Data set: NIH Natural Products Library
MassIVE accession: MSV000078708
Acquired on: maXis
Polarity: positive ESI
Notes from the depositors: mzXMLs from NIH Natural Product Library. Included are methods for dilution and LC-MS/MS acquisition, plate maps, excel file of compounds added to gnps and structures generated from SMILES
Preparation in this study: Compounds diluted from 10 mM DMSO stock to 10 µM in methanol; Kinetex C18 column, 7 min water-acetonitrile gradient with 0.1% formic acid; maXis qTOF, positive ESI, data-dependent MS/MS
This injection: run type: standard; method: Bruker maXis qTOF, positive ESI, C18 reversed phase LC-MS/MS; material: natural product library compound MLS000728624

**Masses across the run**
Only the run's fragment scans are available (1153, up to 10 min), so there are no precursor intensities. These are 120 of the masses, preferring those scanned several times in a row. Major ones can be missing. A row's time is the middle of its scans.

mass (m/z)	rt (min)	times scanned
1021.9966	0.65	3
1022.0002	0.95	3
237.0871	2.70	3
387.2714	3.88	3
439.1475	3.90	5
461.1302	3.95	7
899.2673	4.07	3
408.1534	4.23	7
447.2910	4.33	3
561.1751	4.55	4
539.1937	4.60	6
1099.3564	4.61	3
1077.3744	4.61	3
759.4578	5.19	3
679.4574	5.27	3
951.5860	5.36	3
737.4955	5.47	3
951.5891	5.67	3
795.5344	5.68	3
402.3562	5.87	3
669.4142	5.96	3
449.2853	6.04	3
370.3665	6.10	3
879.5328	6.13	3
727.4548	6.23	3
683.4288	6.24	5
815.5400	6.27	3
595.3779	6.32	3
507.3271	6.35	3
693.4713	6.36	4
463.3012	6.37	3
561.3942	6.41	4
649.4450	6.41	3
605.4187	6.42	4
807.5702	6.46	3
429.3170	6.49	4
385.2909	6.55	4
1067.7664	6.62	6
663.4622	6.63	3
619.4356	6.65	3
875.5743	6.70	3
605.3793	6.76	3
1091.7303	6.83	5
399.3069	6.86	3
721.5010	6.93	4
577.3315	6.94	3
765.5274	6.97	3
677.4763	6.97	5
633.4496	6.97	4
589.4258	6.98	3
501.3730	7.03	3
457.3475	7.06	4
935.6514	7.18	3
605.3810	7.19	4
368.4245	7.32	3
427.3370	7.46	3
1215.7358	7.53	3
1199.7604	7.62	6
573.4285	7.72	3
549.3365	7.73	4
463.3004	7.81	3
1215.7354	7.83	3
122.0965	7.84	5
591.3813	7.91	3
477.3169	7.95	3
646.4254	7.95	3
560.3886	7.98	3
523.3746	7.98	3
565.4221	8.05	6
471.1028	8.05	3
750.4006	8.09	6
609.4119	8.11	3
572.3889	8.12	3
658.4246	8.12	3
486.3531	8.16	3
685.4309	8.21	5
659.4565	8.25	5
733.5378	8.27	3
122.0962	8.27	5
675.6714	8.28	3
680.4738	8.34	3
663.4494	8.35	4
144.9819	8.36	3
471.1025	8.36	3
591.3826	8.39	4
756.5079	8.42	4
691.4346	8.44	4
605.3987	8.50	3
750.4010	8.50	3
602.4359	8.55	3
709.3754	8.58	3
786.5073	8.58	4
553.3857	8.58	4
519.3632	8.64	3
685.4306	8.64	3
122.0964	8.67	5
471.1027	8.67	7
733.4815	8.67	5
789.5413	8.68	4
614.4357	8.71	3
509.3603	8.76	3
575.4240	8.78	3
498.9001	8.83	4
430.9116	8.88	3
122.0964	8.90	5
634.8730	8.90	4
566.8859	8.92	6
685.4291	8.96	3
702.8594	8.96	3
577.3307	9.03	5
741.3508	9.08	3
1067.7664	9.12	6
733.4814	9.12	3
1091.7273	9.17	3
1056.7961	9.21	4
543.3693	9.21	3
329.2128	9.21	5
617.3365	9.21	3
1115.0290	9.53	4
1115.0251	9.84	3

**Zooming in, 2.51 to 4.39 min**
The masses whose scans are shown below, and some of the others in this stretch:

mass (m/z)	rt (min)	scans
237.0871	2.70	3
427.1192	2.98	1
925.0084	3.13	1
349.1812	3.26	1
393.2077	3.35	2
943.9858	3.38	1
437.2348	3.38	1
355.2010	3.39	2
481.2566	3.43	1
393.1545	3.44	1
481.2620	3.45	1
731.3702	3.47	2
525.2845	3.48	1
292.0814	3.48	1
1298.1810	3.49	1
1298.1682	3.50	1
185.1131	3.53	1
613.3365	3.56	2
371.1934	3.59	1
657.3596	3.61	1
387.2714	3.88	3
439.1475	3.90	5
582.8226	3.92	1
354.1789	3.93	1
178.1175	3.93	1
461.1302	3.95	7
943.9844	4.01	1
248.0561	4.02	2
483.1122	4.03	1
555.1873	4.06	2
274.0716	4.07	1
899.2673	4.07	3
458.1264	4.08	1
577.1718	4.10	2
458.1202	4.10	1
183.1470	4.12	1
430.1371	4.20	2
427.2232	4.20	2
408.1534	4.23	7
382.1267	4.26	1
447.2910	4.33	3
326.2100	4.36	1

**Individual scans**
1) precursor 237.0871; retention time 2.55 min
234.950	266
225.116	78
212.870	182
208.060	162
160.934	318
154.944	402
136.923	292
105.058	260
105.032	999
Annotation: Tentative composition C11H13N2O4+. Some main peaks are unassigned, so the spectrum may be mixed.

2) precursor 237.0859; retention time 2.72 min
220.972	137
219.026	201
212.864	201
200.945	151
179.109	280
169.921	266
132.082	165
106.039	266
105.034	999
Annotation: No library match. Formula candidates: C11H13N2O4+ 0.44.

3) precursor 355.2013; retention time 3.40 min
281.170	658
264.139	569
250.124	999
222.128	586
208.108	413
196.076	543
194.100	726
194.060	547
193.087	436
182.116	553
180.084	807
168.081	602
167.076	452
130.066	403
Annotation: The ion is C21H27N2O3+.
Annotated peaks:
  264.139 = C18H18NO+
  250.124 = C17H16NO+
  222.128 = C16H16N+
  196.076 = C13H10NO+
  194.060 = C13H8NO+
  193.087 = C11H13O3+
  182.116 = C10H16NO2+
  168.081 = C12H10N+
  130.066 = C9H8N+

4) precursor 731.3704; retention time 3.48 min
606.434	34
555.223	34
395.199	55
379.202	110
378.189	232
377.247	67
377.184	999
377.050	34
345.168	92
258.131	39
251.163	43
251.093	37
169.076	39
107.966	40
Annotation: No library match. Formula: undetermined.

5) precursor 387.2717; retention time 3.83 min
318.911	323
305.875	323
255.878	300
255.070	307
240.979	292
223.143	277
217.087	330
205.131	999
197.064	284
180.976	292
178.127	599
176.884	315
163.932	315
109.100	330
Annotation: The ion is C20H36N4NaO2+. A better scan would help confirm this. Some main peaks are unassigned, so the spectrum may be mixed.

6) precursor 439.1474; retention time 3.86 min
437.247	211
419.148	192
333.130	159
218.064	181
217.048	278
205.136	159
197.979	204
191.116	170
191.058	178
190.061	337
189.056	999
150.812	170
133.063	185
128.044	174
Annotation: [M+H]+ of C23H22N2O7; a weak lead is Cc1c(CC(=O)NCC(=O)NC(Cc2ccccc2)C(=O)O)c(=O)oc2cc(O)ccc12 or something close to it.
Annotated peaks:
  218.064 = C8H12NO6+
  205.136 = C12H17N2O+
  189.056 = C11H9O3+
  133.063 = C4H9N2O3+

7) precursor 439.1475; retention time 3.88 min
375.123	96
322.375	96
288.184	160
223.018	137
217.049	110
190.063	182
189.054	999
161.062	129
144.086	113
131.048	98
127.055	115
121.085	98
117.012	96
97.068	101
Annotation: [M+H]+ of C23H22N2O7; a weak lead is Cc1c(CC(=O)NCC(=O)NC(Cc2ccccc2)C(=O)O)c(=O)oc2cc(O)ccc12 or something close to it. Likely class: Carboxylic acids and derivatives.
Annotated peaks:
  217.049 = C12H9O4+
  189.054 = C11H9O3+
  131.048 = C9H7O+
  127.055 = C10H7+
  121.085 = C5H13O3+

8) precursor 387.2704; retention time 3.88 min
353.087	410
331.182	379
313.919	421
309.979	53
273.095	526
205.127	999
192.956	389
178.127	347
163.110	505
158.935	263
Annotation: The ion is C20H36N4NaO2+. A better scan would help confirm this. Some main peaks are unassigned, so the spectrum may be mixed.

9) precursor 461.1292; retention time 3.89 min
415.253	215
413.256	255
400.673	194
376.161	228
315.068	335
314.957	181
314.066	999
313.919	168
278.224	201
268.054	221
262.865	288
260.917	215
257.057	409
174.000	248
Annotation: Comes out with scan 6, and together they fit one molecule, C23H22N2O7, as [M+H]+ there and [M+Na]+ here. [M+Na]+ of C23H22N2O7; a weak lead is Cc1c(CC(=O)NCC(=O)NC(Cc2ccccc2)C(=O)O)c(=O)oc2cc(O)ccc12 or something close to it. Another ion of the same compound would help confirm this.
Annotated peaks:
  174.000 = C3H5NNaO6+

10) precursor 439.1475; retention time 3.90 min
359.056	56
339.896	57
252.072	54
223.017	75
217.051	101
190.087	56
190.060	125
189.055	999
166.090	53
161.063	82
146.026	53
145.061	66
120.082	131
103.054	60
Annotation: C23H22N2O7, [M+H]+: Cc1c(CC(=O)NCC(=O)NC(Cc2ccccc2)C(=O)O)c(=O)oc2cc(O)ccc12 or an isomer (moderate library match).
Annotated peaks:
  217.051 = C12H9O4+
  189.055 = C11H9O3+
  120.082 = C8H10N+
  103.054 = C8H7+

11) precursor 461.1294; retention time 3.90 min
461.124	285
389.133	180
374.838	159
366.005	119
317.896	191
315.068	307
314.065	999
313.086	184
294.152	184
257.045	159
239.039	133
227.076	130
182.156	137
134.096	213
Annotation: Elutes with scan 6, and the two masses fit one molecule, C23H22N2O7, as [M+H]+ there and [M+Na]+ here. [M+Na]+ of C23H22N2O7; a weak lead is Cc1c(CC(=O)NCC(=O)NC(Cc2ccccc2)C(=O)O)c(=O)oc2cc(O)ccc12 or something close to it. Another ion of the same compound would help confirm this.
Annotated peaks:
  294.152 = C19H20NO2+

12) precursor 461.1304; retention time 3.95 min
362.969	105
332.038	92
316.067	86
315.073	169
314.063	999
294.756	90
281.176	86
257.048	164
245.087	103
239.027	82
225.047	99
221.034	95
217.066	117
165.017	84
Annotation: Comes out with scan 6, and the two masses fit one molecule, C23H22N2O7, as [M+H]+ there and [M+Na]+ here. So this ion is probably C23H22N2NaO7+.
Annotated peaks:
  315.073 = C17H12N2NaO3+
  314.063 = C14H13NNaO6+
  217.066 = C16H9O+

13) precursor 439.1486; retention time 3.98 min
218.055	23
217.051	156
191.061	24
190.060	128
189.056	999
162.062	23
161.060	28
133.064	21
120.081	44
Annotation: C23H23N2O7+; most likely C23H22N2O7 as [M+H]+. No structure assigned. Likely class: Carboxylic acids and derivatives.
Annotated peaks:
  217.051 = C12H9O4+
  189.056 = C11H9O3+
  120.081 = C8H10N+
Candidates for C23H22N2O7 [M+H]+, with the chance of each:
  Cc1c(CC(=O)NCC(=O)NC(Cc2ccccc2)C(=O)O)c(=O)oc2cc(O)ccc12 0.06
  Cc1c(CC(=O)NC(Cc2ccccc2)C(=O)NCC(=O)O)c(=O)oc2cc(O)ccc12 (in silico) 0.04
  not listed 0.90

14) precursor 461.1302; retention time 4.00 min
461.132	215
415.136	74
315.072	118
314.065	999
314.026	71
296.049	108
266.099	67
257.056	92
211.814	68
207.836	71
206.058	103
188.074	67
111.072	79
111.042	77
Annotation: Elutes with scan 6, and the two masses fit one molecule, C23H22N2O7, as [M+H]+ there and [M+Na]+ here. That would make the ion C23H22N2NaO7+.
Annotated peaks:
  461.132 = C23H22N2NaO7+ (precursor)
  314.026 = C13H9NNaO7+
  206.058 = C12H9NNaO+
  111.042 = C4H8NaO2+

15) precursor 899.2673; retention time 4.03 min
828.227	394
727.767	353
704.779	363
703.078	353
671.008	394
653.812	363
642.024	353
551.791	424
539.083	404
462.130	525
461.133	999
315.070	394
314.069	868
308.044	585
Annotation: C46H44N4NaO14+; most likely C23H22N2O7 as [2M+Na]+. No structure assigned. Another ion of the same compound would help confirm this.

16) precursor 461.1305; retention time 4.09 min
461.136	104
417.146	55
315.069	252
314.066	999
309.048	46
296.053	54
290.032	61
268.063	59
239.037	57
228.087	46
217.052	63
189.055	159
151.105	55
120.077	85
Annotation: This mass peaks at the same time as that of scan 6, and together they fit one molecule, C23H22N2O7, as [M+H]+ there and [M+Na]+ here. Without that clue: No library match. Formula candidates: C20H21N4O9+ 0.11.

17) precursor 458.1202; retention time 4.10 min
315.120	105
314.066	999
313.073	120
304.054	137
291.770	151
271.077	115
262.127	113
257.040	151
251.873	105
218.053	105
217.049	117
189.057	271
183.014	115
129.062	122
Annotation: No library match. Formula candidates: C22H24N3O4S2+ 0.09.

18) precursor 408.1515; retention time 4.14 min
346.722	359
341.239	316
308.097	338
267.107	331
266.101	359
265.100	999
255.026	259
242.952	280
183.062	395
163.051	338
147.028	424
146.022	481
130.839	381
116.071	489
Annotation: Likely O=C(O)C1CCCN1C(=O)C(Cc1ccccc1)n1c(O)nc2ccccc2c1=O (C22H21N3O5, [M+H]+).
Annotated peaks:
  163.051 = C8H7N2O2+ (piece *n1c(O)nc2ccccc2c1=O)
  147.028 = C5H7O5+
  116.071 = C5H10NO2+ (piece *N1CCCC1C(=O)O)
Candidates for C22H21N3O5 [M+H]+, with the chance of each:
  O=C(O)C1CCCN1C(=O)C(Cc1ccccc1)n1c(O)nc2ccccc2c1=O 0.72
  not listed 0.28

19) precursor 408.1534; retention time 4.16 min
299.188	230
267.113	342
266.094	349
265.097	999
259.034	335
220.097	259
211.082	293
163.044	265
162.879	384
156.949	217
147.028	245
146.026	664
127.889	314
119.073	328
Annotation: Likely O=C(O)C1CCCN1C(=O)C(Cc1ccccc1)n1c(O)nc2ccccc2c1=O (C22H21N3O5, [M+H]+).
Annotated peaks:
  267.113 = C16H15N2O2+ (piece *C(Cc1ccccc1)n1c(O)nc2ccccc2c1=O)
  266.094 = C15H12N3O2+
  265.097 = C16H13N2O2+ (piece *C(Cc1ccccc1)n1c(O)nc2ccccc2c1=O)
  259.034 = C12H7N2O5+
  220.097 = C12H14NO3+
Candidates for C22H21N3O5 [M+H]+, with the chance of each:
  O=C(O)C1CCCN1C(=O)C(Cc1ccccc1)n1c(O)nc2ccccc2c1=O 0.71
  not listed 0.29

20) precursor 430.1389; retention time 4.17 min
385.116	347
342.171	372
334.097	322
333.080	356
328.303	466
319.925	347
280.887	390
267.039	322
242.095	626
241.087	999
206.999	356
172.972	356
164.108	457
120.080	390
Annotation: Comes out with scan 18, and the two masses fit one molecule, C22H21N3O5, as [M+H]+ there and [M+Na]+ here. [M+Na]+ of C22H21N3O5; best candidate, uncertain: O=C(O)C1CCCN1C(=O)C(Cc1ccccc1)n1c(O)nc2ccccc2c1=O. Another ion of the same compound would help confirm this.
Annotated peaks:
  385.116 = C21H18N2NaO4+
  333.080 = C20H13O5+
  241.087 = C15H13O3+
  164.108 = C10H14NO+

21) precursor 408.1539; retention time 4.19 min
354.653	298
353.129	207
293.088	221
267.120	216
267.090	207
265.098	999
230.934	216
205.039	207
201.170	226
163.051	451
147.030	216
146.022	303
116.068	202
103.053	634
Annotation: Likely O=C(O)C1CCCN1C(=O)C(Cc1ccccc1)n1c(O)nc2ccccc2c1=O (C22H21N3O5, [M+H]+).
Annotated peaks:
  267.120 = C21H15+
  267.090 = C19H11N2+
  265.098 = C16H13N2O2+ (piece *C(Cc1ccccc1)n1c(O)nc2ccccc2c1=O)
  163.051 = C8H7N2O2+ (piece *n1c(O)nc2ccccc2c1=O)
  147.030 = C5H7O5+
  103.053 = C8H7+
Candidates for C22H21N3O5 [M+H]+, with the chance of each:
  O=C(O)C1CCCN1C(=O)C(Cc1ccccc1)n1c(O)nc2ccccc2c1=O 0.72
  not listed 0.28

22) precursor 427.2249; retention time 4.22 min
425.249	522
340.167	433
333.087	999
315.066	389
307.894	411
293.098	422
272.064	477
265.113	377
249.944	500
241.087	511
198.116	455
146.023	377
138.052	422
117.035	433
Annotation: The ion is C24H31N2O5+. A better scan would help confirm this. Some main peaks are unassigned, so the spectrum may be mixed.

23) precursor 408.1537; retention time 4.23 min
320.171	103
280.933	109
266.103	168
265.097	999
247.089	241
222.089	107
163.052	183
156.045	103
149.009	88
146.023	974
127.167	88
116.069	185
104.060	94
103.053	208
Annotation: Likely O=C(O)C1CCCN1C(=O)C(Cc1ccccc1)n1c(O)nc2ccccc2c1=O (C22H21N3O5, [M+H]+). Likely class: Carboxylic acids and derivatives.
Annotated peaks:
  265.097 = C16H13N2O2+ (piece *C(Cc1ccccc1)n1c(O)nc2ccccc2c1=O)
  247.089 = C16H11N2O+
  222.089 = C10H12N3O3+
  163.052 = C8H7N2O2+ (piece *n1c(O)nc2ccccc2c1=O)
  156.045 = C10H6NO+
  103.053 = C8H7+
Candidates for C22H21N3O5 [M+H]+, with the chance of each:
  O=C(O)C1CCCN1C(=O)C(Cc1ccccc1)n1c(O)nc2ccccc2c1=O 0.83
  not listed 0.17

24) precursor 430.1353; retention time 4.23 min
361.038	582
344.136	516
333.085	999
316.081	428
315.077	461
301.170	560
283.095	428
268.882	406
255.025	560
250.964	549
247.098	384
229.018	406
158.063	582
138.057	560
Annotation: Comes out with scan 18, and the two masses fit one molecule, C22H21N3O5, as [M+H]+ there and [M+Na]+ here. Likely O=C(O)C1CCCN1C(=O)C(Cc1ccccc1)n1c(O)nc2ccccc2c1=O (C22H21N3O5, [M+Na]+). Another ion of the same compound would help confirm this.
Annotated peaks:
  344.136 = C19H19N3NaO2+
  255.025 = C12H8NaO5+
  138.057 = C7H8NO2+

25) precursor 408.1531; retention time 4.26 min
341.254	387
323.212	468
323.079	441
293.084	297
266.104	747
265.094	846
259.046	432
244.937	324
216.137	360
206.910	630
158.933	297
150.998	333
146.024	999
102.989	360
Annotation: Likely O=C(O)C1CCCN1C(=O)C(Cc1ccccc1)n1c(O)nc2ccccc2c1=O (C22H21N3O5, [M+H]+).
Annotated peaks:
  293.084 = C18H13O4+
  266.104 = C13H16NO5+
Candidates for C22H21N3O5 [M+H]+, with the chance of each:
  O=C(O)C1CCCN1C(=O)C(Cc1ccccc1)n1c(O)nc2ccccc2c1=O 0.70
  not listed 0.30

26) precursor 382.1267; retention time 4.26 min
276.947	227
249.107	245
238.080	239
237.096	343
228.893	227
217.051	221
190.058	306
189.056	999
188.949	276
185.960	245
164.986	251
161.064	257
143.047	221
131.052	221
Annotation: Tentative composition C21H20NO6+. Some main peaks are unassigned, so the spectrum may be mixed.

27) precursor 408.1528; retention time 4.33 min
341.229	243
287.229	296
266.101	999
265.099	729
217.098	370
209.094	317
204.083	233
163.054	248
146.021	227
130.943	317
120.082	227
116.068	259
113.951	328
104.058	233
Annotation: [M+H]+ of C22H21N3O5; best candidate, uncertain: O=C(O)C1CCCN1C(=O)C(Cc1ccccc1)n1c(O)nc2ccccc2c1=O. A better scan would help confirm this.
Annotated peaks:
  266.101 = C13H16NO5+
  217.098 = C12H13N2O2+
  204.083 = C15H10N+
  163.054 = C13H7+
  120.082 = C8H10N+
Candidates for C22H21N3O5 [M+H]+, with the chance of each:
  O=C(O)C1CCCN1C(=O)C(Cc1ccccc1)n1c(O)nc2ccccc2c1=O 0.66
  not listed 0.34

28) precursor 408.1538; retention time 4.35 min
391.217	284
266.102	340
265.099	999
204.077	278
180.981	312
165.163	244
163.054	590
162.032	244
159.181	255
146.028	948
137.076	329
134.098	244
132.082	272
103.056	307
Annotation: Likely O=C(O)C1CCCN1C(=O)C(Cc1ccccc1)n1c(O)nc2ccccc2c1=O (C22H21N3O5, [M+H]+).
Annotated peaks:
  204.077 = C10H10N3O2+
  163.054 = C13H7+
  134.098 = C9H12N+
  132.082 = C9H10N+
  103.056 = C8H7+
Candidates for C22H21N3O5 [M+H]+, with the chance of each:
  O=C(O)C1CCCN1C(=O)C(Cc1ccccc1)n1c(O)nc2ccccc2c1=O 0.72
  not listed 0.28

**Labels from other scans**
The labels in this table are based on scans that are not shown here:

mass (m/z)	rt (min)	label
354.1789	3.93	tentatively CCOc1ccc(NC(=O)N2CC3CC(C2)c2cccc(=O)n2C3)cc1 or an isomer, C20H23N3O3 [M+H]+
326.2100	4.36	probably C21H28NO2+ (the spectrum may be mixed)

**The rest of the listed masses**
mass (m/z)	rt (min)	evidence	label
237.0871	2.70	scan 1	tentatively C11H13N2O4+ (the spectrum may be mixed)
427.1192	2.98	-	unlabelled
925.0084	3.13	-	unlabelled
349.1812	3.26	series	likely a PEG-type polymer or detergent, one of a series 44.026 Da apart in neutral mass
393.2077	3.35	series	likely a PEG-type polymer or detergent, one of a series 44.026 Da apart in neutral mass
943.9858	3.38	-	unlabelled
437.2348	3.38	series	likely a PEG-type polymer or detergent, one of a series 44.026 Da apart in neutral mass
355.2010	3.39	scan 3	C21H27N2O3+
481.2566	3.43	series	likely a PEG-type polymer or detergent, one of a series 44.026 Da apart in neutral mass
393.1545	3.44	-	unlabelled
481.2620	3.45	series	likely a PEG-type polymer or detergent, one of a series 44.026 Da apart in neutral mass
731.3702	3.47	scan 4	unlabelled
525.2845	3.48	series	likely a PEG-type polymer or detergent, one of a series 44.026 Da apart in neutral mass
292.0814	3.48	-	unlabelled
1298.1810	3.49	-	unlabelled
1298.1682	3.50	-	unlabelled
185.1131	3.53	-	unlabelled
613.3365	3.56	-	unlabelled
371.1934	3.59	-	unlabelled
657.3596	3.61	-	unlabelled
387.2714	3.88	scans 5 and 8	probably C20H36N4NaO2+ (the spectrum may be mixed)
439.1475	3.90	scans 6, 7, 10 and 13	tentatively Cc1c(CC(=O)NCC(=O)NC(Cc2ccccc2)C(=O)O)c(=O)oc2cc(O)ccc12 or an isomer, C23H22N2O7 [M+H]+
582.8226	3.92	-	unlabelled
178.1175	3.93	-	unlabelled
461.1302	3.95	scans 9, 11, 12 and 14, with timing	probably [M+Na]+ of the molecule that gives 439.1475 (C23H22N2O7)
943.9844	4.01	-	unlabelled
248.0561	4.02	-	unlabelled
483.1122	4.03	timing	probably [M+2Na-H]+ of the molecule that gives 899.2673 (C23H22N2O7)
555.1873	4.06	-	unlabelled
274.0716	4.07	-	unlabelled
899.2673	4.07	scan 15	probably C23H22N2O7 [2M+Na]+
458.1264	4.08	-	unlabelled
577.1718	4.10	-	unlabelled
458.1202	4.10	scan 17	unlabelled
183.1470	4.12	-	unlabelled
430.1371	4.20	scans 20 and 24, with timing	probably [M+Na]+ of the molecule that gives 408.1534 (C22H21N3O5)
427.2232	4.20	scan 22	probably C24H31N2O5+ (the spectrum may be mixed)
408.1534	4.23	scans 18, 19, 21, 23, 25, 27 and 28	likely O=C(O)C1CCCN1C(=O)C(Cc1ccccc1)n1c(O)nc2ccccc2c1=O, C22H21N3O5 [M+H]+
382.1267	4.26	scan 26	tentatively C21H20NO6+ (the spectrum may be mixed)
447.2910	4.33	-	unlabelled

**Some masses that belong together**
- At 3.90 min, 2 masses probably come from one molecule, tentatively Cc1c(CC(=O)NCC(=O)NC(Cc2ccccc2)C(=O)O)c(=O)oc2cc(O)ccc12 or an isomer (C23H22N2O7): 439.1475 [M+H]+ and 461.1302 [M+Na]+.
- At 4.07 min, 2 masses probably come from one molecule, C23H22N2O7: 899.2673 [2M+Na]+ and 483.1122 [M+2Na-H]+.
- At 4.23 min, 2 masses probably come from one molecule, likely O=C(O)C1CCCN1C(=O)C(Cc1ccccc1)n1c(O)nc2ccccc2c1=O (C22H21N3O5): 408.1534 [M+H]+ and 430.1371 [M+Na]+.